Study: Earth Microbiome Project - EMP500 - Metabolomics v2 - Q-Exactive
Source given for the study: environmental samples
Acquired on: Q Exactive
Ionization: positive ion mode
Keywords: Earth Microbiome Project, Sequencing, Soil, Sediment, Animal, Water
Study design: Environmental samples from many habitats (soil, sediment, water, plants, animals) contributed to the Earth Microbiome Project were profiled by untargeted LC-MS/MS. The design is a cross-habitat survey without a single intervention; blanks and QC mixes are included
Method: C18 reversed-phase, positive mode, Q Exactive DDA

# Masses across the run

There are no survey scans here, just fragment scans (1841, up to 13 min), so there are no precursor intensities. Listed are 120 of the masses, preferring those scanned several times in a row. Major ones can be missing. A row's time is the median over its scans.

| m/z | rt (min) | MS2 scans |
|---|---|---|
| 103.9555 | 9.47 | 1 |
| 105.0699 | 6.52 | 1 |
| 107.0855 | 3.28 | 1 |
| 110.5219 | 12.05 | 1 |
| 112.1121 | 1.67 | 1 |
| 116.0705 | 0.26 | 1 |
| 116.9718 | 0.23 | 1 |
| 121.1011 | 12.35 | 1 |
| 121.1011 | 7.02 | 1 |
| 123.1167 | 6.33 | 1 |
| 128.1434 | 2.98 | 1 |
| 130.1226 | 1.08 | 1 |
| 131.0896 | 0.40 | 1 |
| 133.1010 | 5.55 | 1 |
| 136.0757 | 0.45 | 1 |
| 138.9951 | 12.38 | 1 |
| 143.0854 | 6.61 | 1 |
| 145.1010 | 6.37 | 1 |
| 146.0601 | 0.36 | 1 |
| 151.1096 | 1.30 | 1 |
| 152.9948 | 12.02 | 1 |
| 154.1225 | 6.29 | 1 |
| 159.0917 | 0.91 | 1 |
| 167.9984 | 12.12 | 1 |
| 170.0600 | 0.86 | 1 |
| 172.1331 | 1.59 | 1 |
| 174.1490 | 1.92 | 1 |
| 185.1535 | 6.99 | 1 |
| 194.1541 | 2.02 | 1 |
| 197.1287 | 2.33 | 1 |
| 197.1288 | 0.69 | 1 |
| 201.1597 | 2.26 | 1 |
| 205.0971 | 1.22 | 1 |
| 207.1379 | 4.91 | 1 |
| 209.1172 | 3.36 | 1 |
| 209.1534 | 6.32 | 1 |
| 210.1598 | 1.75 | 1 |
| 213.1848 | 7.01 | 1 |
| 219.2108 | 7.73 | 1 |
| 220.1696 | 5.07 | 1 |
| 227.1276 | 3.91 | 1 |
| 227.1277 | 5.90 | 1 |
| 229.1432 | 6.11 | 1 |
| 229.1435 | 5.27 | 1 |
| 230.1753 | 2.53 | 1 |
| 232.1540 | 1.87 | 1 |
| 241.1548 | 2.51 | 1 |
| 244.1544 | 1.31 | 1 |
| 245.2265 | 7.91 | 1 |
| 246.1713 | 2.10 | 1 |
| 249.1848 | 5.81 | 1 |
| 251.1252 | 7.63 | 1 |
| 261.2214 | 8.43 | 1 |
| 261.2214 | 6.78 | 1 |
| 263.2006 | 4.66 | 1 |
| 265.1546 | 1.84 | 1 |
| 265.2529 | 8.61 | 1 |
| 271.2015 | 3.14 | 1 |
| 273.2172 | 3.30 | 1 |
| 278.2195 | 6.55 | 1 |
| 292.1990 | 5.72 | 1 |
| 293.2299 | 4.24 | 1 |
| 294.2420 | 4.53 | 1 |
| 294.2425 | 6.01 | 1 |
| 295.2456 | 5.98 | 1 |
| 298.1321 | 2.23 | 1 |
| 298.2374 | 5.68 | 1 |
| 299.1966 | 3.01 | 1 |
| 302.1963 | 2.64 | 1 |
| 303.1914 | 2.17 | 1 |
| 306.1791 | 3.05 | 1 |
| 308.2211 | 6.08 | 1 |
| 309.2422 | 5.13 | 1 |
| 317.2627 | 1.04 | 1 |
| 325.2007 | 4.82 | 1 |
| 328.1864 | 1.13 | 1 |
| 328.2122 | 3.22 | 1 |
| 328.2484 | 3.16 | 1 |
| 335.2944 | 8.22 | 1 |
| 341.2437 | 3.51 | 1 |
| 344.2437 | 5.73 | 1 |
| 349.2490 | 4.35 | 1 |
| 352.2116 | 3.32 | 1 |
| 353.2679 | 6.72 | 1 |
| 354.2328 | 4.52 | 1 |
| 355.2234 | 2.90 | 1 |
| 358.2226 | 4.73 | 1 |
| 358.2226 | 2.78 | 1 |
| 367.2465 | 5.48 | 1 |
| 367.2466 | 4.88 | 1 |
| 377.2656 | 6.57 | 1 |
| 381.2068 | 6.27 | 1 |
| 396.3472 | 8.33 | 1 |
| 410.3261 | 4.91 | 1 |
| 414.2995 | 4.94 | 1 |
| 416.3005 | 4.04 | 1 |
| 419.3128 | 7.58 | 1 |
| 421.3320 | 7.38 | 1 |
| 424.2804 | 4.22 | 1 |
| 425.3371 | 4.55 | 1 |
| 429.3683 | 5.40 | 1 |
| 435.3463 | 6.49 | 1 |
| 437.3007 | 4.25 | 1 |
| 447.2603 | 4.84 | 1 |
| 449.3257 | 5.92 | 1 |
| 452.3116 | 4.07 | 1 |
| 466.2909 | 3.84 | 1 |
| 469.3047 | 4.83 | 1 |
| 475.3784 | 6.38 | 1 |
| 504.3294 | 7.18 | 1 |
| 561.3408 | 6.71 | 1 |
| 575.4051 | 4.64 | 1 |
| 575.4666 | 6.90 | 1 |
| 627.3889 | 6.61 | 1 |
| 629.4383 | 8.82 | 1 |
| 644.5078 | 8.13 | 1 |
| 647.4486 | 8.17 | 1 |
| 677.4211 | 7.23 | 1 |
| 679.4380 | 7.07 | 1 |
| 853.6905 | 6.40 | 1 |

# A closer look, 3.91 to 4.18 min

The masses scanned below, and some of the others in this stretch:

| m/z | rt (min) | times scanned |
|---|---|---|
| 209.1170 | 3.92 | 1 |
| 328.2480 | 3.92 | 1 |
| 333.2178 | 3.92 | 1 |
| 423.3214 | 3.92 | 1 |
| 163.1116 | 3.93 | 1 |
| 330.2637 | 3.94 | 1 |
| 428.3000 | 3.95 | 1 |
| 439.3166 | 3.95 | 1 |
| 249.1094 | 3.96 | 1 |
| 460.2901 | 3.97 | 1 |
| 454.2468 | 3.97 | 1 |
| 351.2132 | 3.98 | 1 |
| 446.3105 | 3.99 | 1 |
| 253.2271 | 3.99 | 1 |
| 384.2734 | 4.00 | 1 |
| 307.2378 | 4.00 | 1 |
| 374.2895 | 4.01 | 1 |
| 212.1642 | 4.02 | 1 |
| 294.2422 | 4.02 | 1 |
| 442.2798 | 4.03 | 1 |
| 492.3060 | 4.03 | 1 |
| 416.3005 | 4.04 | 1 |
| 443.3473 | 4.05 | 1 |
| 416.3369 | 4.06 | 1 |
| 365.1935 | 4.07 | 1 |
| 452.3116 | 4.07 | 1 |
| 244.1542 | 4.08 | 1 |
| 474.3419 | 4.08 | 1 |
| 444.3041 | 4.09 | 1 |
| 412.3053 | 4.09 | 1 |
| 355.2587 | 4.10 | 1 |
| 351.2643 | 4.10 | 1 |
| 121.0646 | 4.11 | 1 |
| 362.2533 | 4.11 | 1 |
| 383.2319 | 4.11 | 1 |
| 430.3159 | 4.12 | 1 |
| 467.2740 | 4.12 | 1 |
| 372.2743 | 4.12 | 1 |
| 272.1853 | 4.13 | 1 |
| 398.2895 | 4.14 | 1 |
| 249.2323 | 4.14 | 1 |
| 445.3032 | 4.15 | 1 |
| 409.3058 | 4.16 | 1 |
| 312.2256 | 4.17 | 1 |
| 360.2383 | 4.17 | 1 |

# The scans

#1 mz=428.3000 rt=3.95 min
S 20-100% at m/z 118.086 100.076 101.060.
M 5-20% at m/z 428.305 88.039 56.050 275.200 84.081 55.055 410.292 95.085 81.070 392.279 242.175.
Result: Formula C23H41NO6 ([M+H]+), rings plus double bonds: 4. No structure assigned.
Peak assignments: 55.055 = C4H7+; 56.050 = C3H6N+; 81.070 = C6H9+; 84.081 = C5H10N+; 88.039 = C3H6NO2+; 95.085 = C7H11+; 100.076 = C5H10NO+; 101.060 = C5H9O2+; 118.086 = C5H12NO2+; 242.175 = C13H24NO3+ (loss of C10H18O3); 392.279 = C23H38NO4+ (loss of 2 H2O); 428.305 = C23H42NO6+ (precursor)

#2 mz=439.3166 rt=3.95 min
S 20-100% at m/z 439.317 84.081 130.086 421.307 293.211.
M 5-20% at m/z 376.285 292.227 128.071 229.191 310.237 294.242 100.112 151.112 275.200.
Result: Ion formula C24H43N2O5+; adduct and structure open. (p = 0.99).
Peak assignments: 84.081 = C5H10N+; 100.112 = C6H14N+; 128.071 = C6H10NO2+; 130.086 = C6H12NO2+; 151.112 = C10H15O+; 229.191 = C12H25N2O2+; 275.200 = C18H27O2+ (loss of C6H16N2O3); 292.227 = C18H30NO2+ (loss of C6H13NO3); 293.211 = C18H29O3+ (loss of C6H14N2O2); 294.242 = C18H32NO2+ (loss of C6H11NO3); 310.237 = C18H32NO3+ (loss of C6H11NO2); 376.285 = C23H38NO3+ (loss of CH5NO2); 421.307 = C24H41N2O4+ (loss of H2O); 439.317 = C24H43N2O5+ (precursor)

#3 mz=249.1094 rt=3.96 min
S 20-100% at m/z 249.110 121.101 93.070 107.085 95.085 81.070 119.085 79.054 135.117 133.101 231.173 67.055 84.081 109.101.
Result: Low-mass fragments fit 135.117 C10H15+, 119.085 C9H11+, 109.101 C8H13+, 107.085 C8H11+, 95.085 C7H11+, 93.070 C7H9+, 84.081 C5H10N+, 81.070 C6H9+, 79.054 C6H7+, 67.055 C5H7+.

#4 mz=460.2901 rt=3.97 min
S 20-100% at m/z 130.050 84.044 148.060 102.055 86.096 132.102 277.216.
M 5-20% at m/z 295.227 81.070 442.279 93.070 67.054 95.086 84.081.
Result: Likely formula C23H41NO8 ([M+H]+, ion C23H42NO8+). (p = 0.93). Likely class: Carboxylic acids and derivatives.
Peak assignments: 67.054 = C5H7+; 81.070 = C6H9+; 84.044 = C4H6NO+; 84.081 = C5H10N+; 86.096 = C5H12N+; 93.070 = C7H9+; 95.086 = C7H11+; 102.055 = C4H8NO2+; 130.050 = C5H8NO3+; 132.102 = C6H14NO2+; 148.060 = C5H10NO4+; 277.216 = C18H29O2+ (loss of C5H13NO6); 295.227 = C18H31O3+ (loss of C5H11NO5); 442.279 = C23H40NO7+ (loss of H2O)

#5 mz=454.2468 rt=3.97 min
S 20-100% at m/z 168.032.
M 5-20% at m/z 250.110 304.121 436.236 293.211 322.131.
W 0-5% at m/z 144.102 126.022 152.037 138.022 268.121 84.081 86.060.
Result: Precursor ion composition C20H40NO8S+; no structure assigned.
Peak assignments: 144.102 = C7H14NO2+; 168.032 = C4H10NO4S+; 250.110 = C10H20NO4S+; 293.211 = C18H29O3+; 322.131 = C13H24NO6S+ (loss of C7H16O2); 436.236 = C20H38NO7S+ (loss of H2O)

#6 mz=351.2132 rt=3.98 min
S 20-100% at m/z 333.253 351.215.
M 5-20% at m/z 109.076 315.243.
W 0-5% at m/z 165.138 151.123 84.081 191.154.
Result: Tentative composition C18H32NaO5+. This ion alone may not settle the call. Much of the strong signal is not assigned to this ion.

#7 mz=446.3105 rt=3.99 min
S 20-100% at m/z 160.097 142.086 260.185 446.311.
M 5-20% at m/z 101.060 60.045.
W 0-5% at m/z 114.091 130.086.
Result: Tentative composition C23H44NO7+. (p = 0.58).
Chance of each structure for C23H43NO7 [M+H]+: CCC1CCC(C)C(OC2C(C)CC(C)C(OC3OCC(C)(O)C(NC)C3O)C2O)O1, p=0.24; not listed, p=0.76
Peak assignments: 60.045 = C2H6NO+; 101.060 = C5H9O2+; 142.086 = C7H12NO2+; 160.097 = C7H14NO3+; 260.185 = C13H26NO4+ (loss of C10H18O3); 446.311 = C23H44NO7+ (precursor)

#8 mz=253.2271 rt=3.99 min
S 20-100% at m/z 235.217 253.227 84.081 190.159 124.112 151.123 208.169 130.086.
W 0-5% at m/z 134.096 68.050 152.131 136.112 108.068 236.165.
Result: Tentative composition C15H29N2O+. (p = 0.80).
Peak assignments: 84.081 = C5H10N+ (loss of C10H19NO); 124.112 = C8H14N+ (loss of C7H15NO); 151.123 = C9H15N2+ (loss of C6H14O); 190.159 = C13H20N+; 208.169 = C13H22NO+ (loss of C2H7N); 235.217 = C15H27N2+ (loss of H2O); 253.227 = C15H29N2O+ (precursor)

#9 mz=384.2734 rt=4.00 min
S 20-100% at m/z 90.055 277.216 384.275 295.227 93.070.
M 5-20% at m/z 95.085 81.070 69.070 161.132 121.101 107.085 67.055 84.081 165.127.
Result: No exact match. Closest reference: FA 17:2 amide of alanine ([M+H]+ 338.2690), shifted by +46.0055 (+CH2O2). That gives C21H37NO5 ([M+H]+). The link is tentative.
Peak assignments: 67.055 = C5H7+; 69.070 = C5H9+; 81.070 = C6H9+; 90.055 = C3H8NO2+; 93.070 = C7H9+; 95.085 = C7H11+; 107.085 = C8H11+; 161.132 = C12H17+; 277.216 = C18H29O2+ (loss of C3H9NO3); 295.227 = C18H31O3+ (loss of C3H7NO2); 384.275 = C21H38NO5+ (precursor)

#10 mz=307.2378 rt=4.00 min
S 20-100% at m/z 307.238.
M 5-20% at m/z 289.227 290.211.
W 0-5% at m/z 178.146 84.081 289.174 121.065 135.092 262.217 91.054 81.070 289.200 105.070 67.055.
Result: Ion formula C18H31N2O2+; adduct and structure open. (p = 0.98).
Peak assignments: 67.055 = C5H7+; 81.070 = C6H9+; 84.081 = C5H10N+; 91.054 = C7H7+; 105.070 = C8H9+; 121.065 = C8H9O+ (loss of C10H22N2O); 135.092 = C8H11N2+ (loss of C10H20O2); 178.146 = C11H18N2+•; 262.217 = C17H28NO+ (loss of CH3NO); 289.227 = C18H29N2O+ (loss of H2O); 290.211 = C18H28NO2+ (loss of NH3); 307.238 = C18H31N2O2+ (precursor)

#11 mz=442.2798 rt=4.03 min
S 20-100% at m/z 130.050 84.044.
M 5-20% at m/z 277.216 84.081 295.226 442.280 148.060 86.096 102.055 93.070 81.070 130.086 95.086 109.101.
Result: Comes out with scan 4, and the two masses fit one molecule, C23H41NO8, as [M+H]+ there and [M+H-H2O]+ here. That would make the ion C23H40NO7+.
Peak assignments: 81.070 = C6H9+; 84.044 = C4H6NO+; 84.081 = C5H10N+; 86.096 = C5H12N+; 93.070 = C7H9+; 95.086 = C7H11+; 102.055 = C4H8NO2+; 109.101 = C8H13+; 130.050 = C5H8NO3+; 130.086 = C6H12NO2+; 148.060 = C5H10NO4+; 277.216 = C18H29O2+ (loss of C5H11NO5); 295.226 = C18H31O3+ (loss of C5H9NO4); 442.280 = C23H40NO7+ (precursor)

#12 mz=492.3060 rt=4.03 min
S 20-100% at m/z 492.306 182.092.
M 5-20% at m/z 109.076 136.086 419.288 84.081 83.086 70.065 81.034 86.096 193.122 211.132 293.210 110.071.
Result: Candidate ion formulas, none certain: C26H42N3O6+, score 0.56. If right, neutral C26H41N3O6, [M+H]+. Assuming C26H42N3O6+: fragment formulas: 293.210 C18H29O3+, 211.132 C12H19O3+, 193.122 C12H17O2+, 182.092 C8H12N3O2+, 136.086 C7H10N3+, 110.071 C5H8N3+, 109.076 C6H9N2+, 86.096 C5H12N+, 84.081 C5H10N+, 83.086 C6H11+, 81.034 C5H5O+, 70.065 C4H8N+.

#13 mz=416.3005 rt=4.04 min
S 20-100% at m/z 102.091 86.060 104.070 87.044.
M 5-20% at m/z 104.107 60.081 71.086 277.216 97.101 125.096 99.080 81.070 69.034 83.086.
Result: Tentative composition C22H42NO6+. This ion alone may not settle the call. (p = 0.54).
Peak assignments: 60.081 = C3H10N+; 69.034 = C4H5O+; 71.086 = C5H11+; 81.070 = C6H9+; 83.086 = C6H11+; 86.060 = C4H8NO+; 87.044 = C4H7O2+; 97.101 = C7H13+; 99.080 = C6H11O+; 102.091 = C5H12NO+; 104.070 = C4H10NO2+; 104.107 = C5H14NO+; 125.096 = C8H13O+

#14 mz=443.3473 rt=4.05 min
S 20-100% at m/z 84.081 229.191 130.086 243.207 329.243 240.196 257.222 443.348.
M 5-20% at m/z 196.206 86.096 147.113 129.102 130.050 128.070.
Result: Likely formula C24H46N2O5 ([M+H]+, ion C24H47N2O5+). (p = 0.77).
Peak assignments: 84.081 = C5H10N+; 86.096 = C5H12N+; 128.070 = C6H10NO2+; 129.102 = C6H13N2O+; 130.050 = C5H8NO3+; 130.086 = C6H12NO2+; 147.113 = C6H15N2O2+; 196.206 = C13H26N+; 229.191 = C12H25N2O2+; 240.196 = C14H26NO2+; 243.207 = C13H27N2O2+; 257.222 = C14H29N2O2+ (loss of C10H18O3); 329.243 = C17H33N2O4+ (loss of C7H14O); 443.348 = C24H47N2O5+ (precursor)

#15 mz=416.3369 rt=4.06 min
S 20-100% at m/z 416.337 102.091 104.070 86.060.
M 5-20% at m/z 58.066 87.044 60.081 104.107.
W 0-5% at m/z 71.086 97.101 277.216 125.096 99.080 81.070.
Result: Tentative composition C23H46NO5+. This scan alone may not settle the call. (p = 0.72).
Peak assignments: 58.066 = C3H8N+; 60.081 = C3H10N+; 71.086 = C5H11+; 81.070 = C6H9+; 86.060 = C4H8NO+; 87.044 = C4H7O2+; 97.101 = C7H13+; 99.080 = C6H11O+; 102.091 = C5H12NO+; 104.070 = C4H10NO2+; 104.107 = C5H14NO+; 125.096 = C8H13O+; 416.337 = C23H46NO5+ (precursor)

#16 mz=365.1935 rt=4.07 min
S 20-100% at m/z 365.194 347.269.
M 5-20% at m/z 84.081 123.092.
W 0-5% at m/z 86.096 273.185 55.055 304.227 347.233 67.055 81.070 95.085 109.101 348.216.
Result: Low-mass fragments fit 123.092 C7H11N2+, 109.101 C8H13+, 95.085 C7H11+, 86.096 C5H12N+, 84.081 C5H10N+, 81.070 C6H9+, 67.055 C5H7+, 55.055 C4H7+.

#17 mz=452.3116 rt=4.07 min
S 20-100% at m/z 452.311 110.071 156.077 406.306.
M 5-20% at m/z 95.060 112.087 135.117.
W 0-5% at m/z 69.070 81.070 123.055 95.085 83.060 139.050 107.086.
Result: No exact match. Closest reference: FA 14:1 amide of histidine ([M+H]+ 364.2595), shifted by +88.0524 (+C4H8O2). Formula C24H41N3O5, [M+H]+. The scaffold is a hypothesis.
Peak assignments: 69.070 = C5H9+; 83.060 = C4H7N2+; 95.060 = C5H7N2+; 95.085 = C7H11+; 110.071 = C5H8N3+; 156.077 = C6H10N3O2+; 406.306 = C23H40N3O3+ (loss of CH2O2); 452.311 = C24H42N3O5+ (precursor)

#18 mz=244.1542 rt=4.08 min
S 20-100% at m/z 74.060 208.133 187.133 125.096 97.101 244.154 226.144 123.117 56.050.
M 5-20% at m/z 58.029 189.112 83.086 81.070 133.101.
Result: Ion formula C12H22NO4+; adduct and structure open. (p = 0.99).
Peak assignments: 56.050 = C3H6N+ (loss of C9H16O4); 58.029 = C2H4NO+ (loss of C10H18O3); 74.060 = C3H8NO+ (loss of C9H14O3); 81.070 = C6H9+ (loss of C6H13NO4); 83.086 = C6H11+ (loss of C6H11NO4); 97.101 = C7H13+ (loss of C5H9NO4); 123.117 = C9H15+ (loss of C3H7NO4); 125.096 = C8H13O+ (loss of C4H9NO3); 187.133 = C10H19O3+ (loss of C2H3NO); 189.112 = C9H17O4+ (loss of C3H5N); 208.133 = C12H18NO2+ (loss of 2 H2O); 226.144 = C12H20NO3+ (loss of H2O); 244.154 = C12H22NO4+ (precursor)

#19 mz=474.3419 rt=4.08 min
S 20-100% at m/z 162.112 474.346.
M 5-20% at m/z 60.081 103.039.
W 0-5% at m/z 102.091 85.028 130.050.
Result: Candidate ion formulas, none certain: C25H48NO7+, score 0.81. Assuming C25H48NO7+: assigned product ions: 162.112 C7H16NO3+, 103.039 C4H7O3+, 60.081 C3H10N+.

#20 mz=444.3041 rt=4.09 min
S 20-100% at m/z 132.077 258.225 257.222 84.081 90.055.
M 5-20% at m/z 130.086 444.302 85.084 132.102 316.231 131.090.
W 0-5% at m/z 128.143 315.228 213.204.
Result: Low-mass fragments fit 132.102 C6H14NO2+, 130.086 C6H12NO2+, 90.055 C3H8NO2+, 84.081 C5H10N+.

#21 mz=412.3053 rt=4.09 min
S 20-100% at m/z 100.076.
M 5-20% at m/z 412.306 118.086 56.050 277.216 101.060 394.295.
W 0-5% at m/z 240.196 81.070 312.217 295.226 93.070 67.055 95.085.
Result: Likely formula C23H41NO5 ([M+H]+, ion C23H42NO5+). (p = 0.85). Likely class: Carboxylic acids and derivatives.
Peak assignments: 56.050 = C3H6N+; 100.076 = C5H10NO+; 101.060 = C5H9O2+; 118.086 = C5H12NO2+; 240.196 = C14H26NO2+ (loss of C9H16O3); 277.216 = C18H29O2+ (loss of C5H13NO3); 394.295 = C23H40NO4+ (loss of H2O); 412.306 = C23H42NO5+ (precursor)

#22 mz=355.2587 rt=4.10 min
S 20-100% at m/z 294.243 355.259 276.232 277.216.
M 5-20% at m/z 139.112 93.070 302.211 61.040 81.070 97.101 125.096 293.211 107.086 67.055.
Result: Likely formula C19H34N2O4 ([M+H]+, ion C19H35N2O4+). (p = 0.79).
Peak assignments: 67.055 = C5H7+; 81.070 = C6H9+; 93.070 = C7H9+; 97.101 = C7H13+; 107.086 = C8H11+; 125.096 = C8H13O+; 139.112 = C9H15O+; 276.232 = C18H30NO+ (loss of CH5NO3); 277.216 = C18H29O2+ (loss of CH6N2O2); 293.211 = C18H29O3+ (loss of CH6N2O); 294.243 = C18H32NO2+ (loss of CH3NO2); 302.211 = C19H28NO2+ (loss of 2 H2O + NH3); 355.259 = C19H35N2O4+ (precursor)

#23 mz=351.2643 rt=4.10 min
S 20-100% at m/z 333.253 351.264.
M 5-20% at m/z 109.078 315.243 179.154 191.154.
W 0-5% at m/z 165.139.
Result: Ion formula C20H35N2O3+; adduct and structure open. (p = 1.00).
Peak assignments: 165.139 = C10H17N2+ (loss of C10H18O3); 179.154 = C11H19N2+ (loss of C9H16O3); 191.154 = C12H19N2+ (loss of C8H16O3); 315.243 = C20H31N2O+ (loss of 2 H2O); 333.253 = C20H33N2O2+ (loss of H2O); 351.264 = C20H35N2O3+ (precursor)

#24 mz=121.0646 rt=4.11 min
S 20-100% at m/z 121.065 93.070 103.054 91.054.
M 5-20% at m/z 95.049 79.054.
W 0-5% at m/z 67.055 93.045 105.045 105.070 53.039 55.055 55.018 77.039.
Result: Ion formula C8H9O+; adduct and structure open. (p = 1.00). Likely class: Benzene and substituted derivatives.
Peak assignments: 67.055 = C5H7+ (loss of C3H2O); 79.054 = C6H7+ (loss of C2H2O); 91.054 = C7H7+ (loss of CH2O); 93.070 = C7H9+ (loss of CO); 95.049 = C6H7O+ (loss of C2H2); 103.054 = C8H7+ (loss of H2O); 121.065 = C8H9O+ (precursor)

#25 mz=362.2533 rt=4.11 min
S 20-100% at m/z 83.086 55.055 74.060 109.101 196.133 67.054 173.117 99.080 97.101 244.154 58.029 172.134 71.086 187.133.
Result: Tentative composition C18H36NO6+. This ion alone may not settle the call. (p = 0.75).
Peak assignments: 55.055 = C4H7+; 58.029 = C2H4NO+; 67.054 = C5H7+; 71.086 = C5H11+; 74.060 = C3H8NO+; 83.086 = C6H11+; 97.101 = C7H13+; 99.080 = C6H11O+; 109.101 = C8H13+; 172.134 = C9H18NO2+ (loss of C9H18O4); 173.117 = C9H17O3+ (loss of C9H19NO3); 187.133 = C10H19O3+ (loss of C8H17NO3); 196.133 = C11H18NO2+; 244.154 = C12H22NO4+ (loss of C6H14O2)

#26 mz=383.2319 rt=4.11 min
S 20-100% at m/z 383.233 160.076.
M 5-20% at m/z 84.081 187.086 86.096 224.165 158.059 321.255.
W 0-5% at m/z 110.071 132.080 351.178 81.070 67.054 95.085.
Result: Low-mass fragments fit 132.080 C9H10N+, 110.071 C5H8N3+, 95.085 C7H11+, 86.096 C5H12N+, 84.081 C5H10N+, 81.070 C6H9+, 67.054 C5H7+. Candidate ion formulas, none certain: C23H31N2O3+, score 0.08.

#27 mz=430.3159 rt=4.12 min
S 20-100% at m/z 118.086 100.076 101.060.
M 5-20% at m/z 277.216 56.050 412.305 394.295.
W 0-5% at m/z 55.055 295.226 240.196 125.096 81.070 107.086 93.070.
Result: Tentative composition C23H44NO6+. This scan alone may not settle the call. (p = 0.69).
Peak assignments: 56.050 = C3H6N+; 100.076 = C5H10NO+; 101.060 = C5H9O2+; 118.086 = C5H12NO2+; 394.295 = C23H40NO4+ (loss of 2 H2O); 412.305 = C23H42NO5+ (loss of H2O)

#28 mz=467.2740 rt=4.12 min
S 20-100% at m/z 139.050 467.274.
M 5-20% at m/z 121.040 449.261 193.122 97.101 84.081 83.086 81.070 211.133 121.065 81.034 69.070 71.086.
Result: Low-mass fragments fit 139.050 C6H7N2O2+, 121.065 C8H9O+, 97.101 C7H13+, 84.081 C5H10N+, 83.086 C6H11+, 81.070 C6H9+, 81.034 C5H5O+, 71.086 C5H11+, 69.070 C5H9+. Candidate ion formulas, none certain: C24H39N2O7+, score 0.34.

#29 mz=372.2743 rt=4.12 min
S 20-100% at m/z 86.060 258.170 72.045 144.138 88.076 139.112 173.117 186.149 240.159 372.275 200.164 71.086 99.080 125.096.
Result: Ion formula C20H38NO5+; adduct and structure open. (p = 0.99).
Peak assignments: 71.086 = C5H11+; 72.045 = C3H6NO+; 86.060 = C4H8NO+; 88.076 = C4H10NO+; 99.080 = C6H11O+; 125.096 = C8H13O+; 139.112 = C9H15O+; 144.138 = C8H18NO+; 173.117 = C9H17O3+ (loss of C11H21NO2); 186.149 = C10H20NO2+ (loss of C10H18O3); 200.164 = C11H22NO2+ (loss of C9H16O3); 240.159 = C13H22NO3+ (loss of C7H16O2); 258.170 = C13H24NO4+ (loss of C7H14O); 372.275 = C20H38NO5+ (precursor)

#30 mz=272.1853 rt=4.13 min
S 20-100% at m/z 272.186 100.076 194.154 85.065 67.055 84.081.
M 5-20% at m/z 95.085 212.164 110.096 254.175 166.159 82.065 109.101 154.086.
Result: Ion formula C14H26NO4+; adduct and structure open. (p = 0.96).
Peak assignments: 67.055 = C5H7+; 82.065 = C5H8N+ (loss of C9H18O4); 84.081 = C5H10N+ (loss of C9H16O4); 85.065 = C5H9O+ (loss of C9H17NO3); 95.085 = C7H11+ (loss of C7H15NO4); 100.076 = C5H10NO+ (loss of C9H16O3); 109.101 = C8H13+ (loss of C6H13NO4); 110.096 = C7H12N+ (loss of C7H14O4); 154.086 = C8H12NO2+ (loss of C6H14O2); 166.159 = C11H20N+ (loss of C3H6O4); 194.154 = C12H20NO+ (loss of C2H6O3); 212.164 = C12H22NO2+ (loss of C2H4O2); 254.175 = C14H24NO3+ (loss of H2O); 272.186 = C14H26NO4+ (precursor)

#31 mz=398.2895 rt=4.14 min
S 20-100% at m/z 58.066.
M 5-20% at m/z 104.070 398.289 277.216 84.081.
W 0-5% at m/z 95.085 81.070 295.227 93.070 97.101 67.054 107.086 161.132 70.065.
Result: Tentative composition C22H40NO5+. (p = 0.88).
Peak assignments: 58.066 = C3H8N+; 84.081 = C5H10N+; 104.070 = C4H10NO2+; 277.216 = C18H29O2+ (loss of C4H11NO3); 398.289 = C22H40NO5+ (precursor)

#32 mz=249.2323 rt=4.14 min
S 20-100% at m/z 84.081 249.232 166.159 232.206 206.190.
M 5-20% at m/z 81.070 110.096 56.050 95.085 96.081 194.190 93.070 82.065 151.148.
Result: Likely formula C16H28N2 ([M+H]+, ion C16H29N2+). (p = 0.70).
Peak assignments: 56.050 = C3H6N+ (loss of C13H23N); 81.070 = C6H9+ (loss of C10H20N2); 82.065 = C5H8N+ (loss of C11H21N); 84.081 = C5H10N+ (loss of C11H19N); 93.070 = C7H9+ (loss of C9H20N2); 95.085 = C7H11+ (loss of C9H18N2); 96.081 = C6H10N+ (loss of C10H19N); 110.096 = C7H12N+ (loss of C9H17N); 151.148 = C11H19+ (loss of C5H10N2); 166.159 = C11H20N+ (loss of C5H9N); 194.190 = C13H24N+ (loss of C3H5N); 206.190 = C14H24N+ (loss of C2H5N); 232.206 = C16H26N+ (loss of NH3); 249.232 = C16H29N2+ (precursor)

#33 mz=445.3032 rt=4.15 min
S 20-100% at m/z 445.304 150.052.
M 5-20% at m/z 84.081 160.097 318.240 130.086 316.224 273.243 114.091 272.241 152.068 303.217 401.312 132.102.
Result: Tentative composition C24H42N2NaO4+. This ion alone may not settle the call. (p = 0.68).
Peak assignments: 84.081 = C5H10N+; 114.091 = C6H12NO+; 130.086 = C6H12NO2+; 132.102 = C6H14NO2+; 150.052 = C6H9NNaO2+; 152.068 = C6H11NNaO2+; 160.097 = C7H14NO3+; 316.224 = C18H31NNaO2+ (loss of C6H11NO2); 318.240 = C18H33NNaO2+ (loss of C6H9NO2); 401.312 = C23H42N2NaO2+ (loss of CO2); 445.304 = C24H42N2NaO4+ (precursor)

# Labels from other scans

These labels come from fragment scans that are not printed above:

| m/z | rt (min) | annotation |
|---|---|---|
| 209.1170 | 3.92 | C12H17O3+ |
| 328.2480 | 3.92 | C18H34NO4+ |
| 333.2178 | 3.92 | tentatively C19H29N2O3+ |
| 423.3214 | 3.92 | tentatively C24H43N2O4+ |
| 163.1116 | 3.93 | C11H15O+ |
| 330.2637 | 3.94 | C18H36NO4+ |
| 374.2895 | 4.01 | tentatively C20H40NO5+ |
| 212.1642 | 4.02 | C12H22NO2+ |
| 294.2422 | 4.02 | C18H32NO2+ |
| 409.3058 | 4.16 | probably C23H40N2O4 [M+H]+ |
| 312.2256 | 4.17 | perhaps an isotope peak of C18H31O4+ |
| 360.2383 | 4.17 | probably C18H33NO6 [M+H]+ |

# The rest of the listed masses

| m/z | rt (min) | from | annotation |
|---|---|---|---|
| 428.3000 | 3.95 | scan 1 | probably C23H41NO6 [M+H]+ |
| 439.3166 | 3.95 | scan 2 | C24H43N2O5+ |
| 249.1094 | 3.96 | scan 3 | unlabelled |
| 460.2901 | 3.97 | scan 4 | probably C23H41NO8 [M+H]+ |
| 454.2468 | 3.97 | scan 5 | C20H40NO8S+ |
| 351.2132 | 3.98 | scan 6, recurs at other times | tentatively C18H32NaO5+ (the spectrum may be mixed) (perhaps background, or a peak's tail) |
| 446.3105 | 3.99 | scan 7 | tentatively C23H44NO7+ |
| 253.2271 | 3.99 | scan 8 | tentatively C15H29N2O+ |
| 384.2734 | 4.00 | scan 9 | probably C21H37NO5 [M+H]+ |
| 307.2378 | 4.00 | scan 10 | C18H31N2O2+ |
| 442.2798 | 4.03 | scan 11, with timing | probably [M+H-H2O]+ of the molecule that gives 460.2901 (C23H41NO8) |
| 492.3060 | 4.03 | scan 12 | unlabelled |
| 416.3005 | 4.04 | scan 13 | tentatively C22H42NO6+ |
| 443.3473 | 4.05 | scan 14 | probably C24H46N2O5 [M+H]+ |
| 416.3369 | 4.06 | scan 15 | tentatively C23H46NO5+ |
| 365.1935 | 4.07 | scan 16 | unlabelled |
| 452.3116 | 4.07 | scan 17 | probably C24H41N3O5 [M+H]+ |
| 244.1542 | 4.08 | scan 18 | C12H22NO4+ |
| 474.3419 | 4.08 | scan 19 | unlabelled |
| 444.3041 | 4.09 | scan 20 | unlabelled |
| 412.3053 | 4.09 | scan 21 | probably C23H41NO5 [M+H]+ |
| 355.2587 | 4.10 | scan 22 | probably C19H34N2O4 [M+H]+ |
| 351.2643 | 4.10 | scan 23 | C20H35N2O3+ |
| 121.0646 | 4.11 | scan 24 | C8H9O+ |
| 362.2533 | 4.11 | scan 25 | tentatively C18H36NO6+ |
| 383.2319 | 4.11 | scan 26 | unlabelled |
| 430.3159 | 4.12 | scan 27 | tentatively C23H44NO6+ |
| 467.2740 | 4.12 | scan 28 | unlabelled |
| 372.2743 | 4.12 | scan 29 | C20H38NO5+ |
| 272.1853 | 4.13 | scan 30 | C14H26NO4+ |
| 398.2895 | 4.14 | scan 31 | tentatively C22H40NO5+ |
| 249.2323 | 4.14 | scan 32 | probably C16H28N2 [M+H]+ |
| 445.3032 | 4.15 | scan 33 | tentatively C24H42N2NaO4+ |

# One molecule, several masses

- At 3.97 min, 2 masses probably come from one molecule, C23H41NO8: 460.2901 [M+H]+ and 442.2798 [M+H-H2O]+.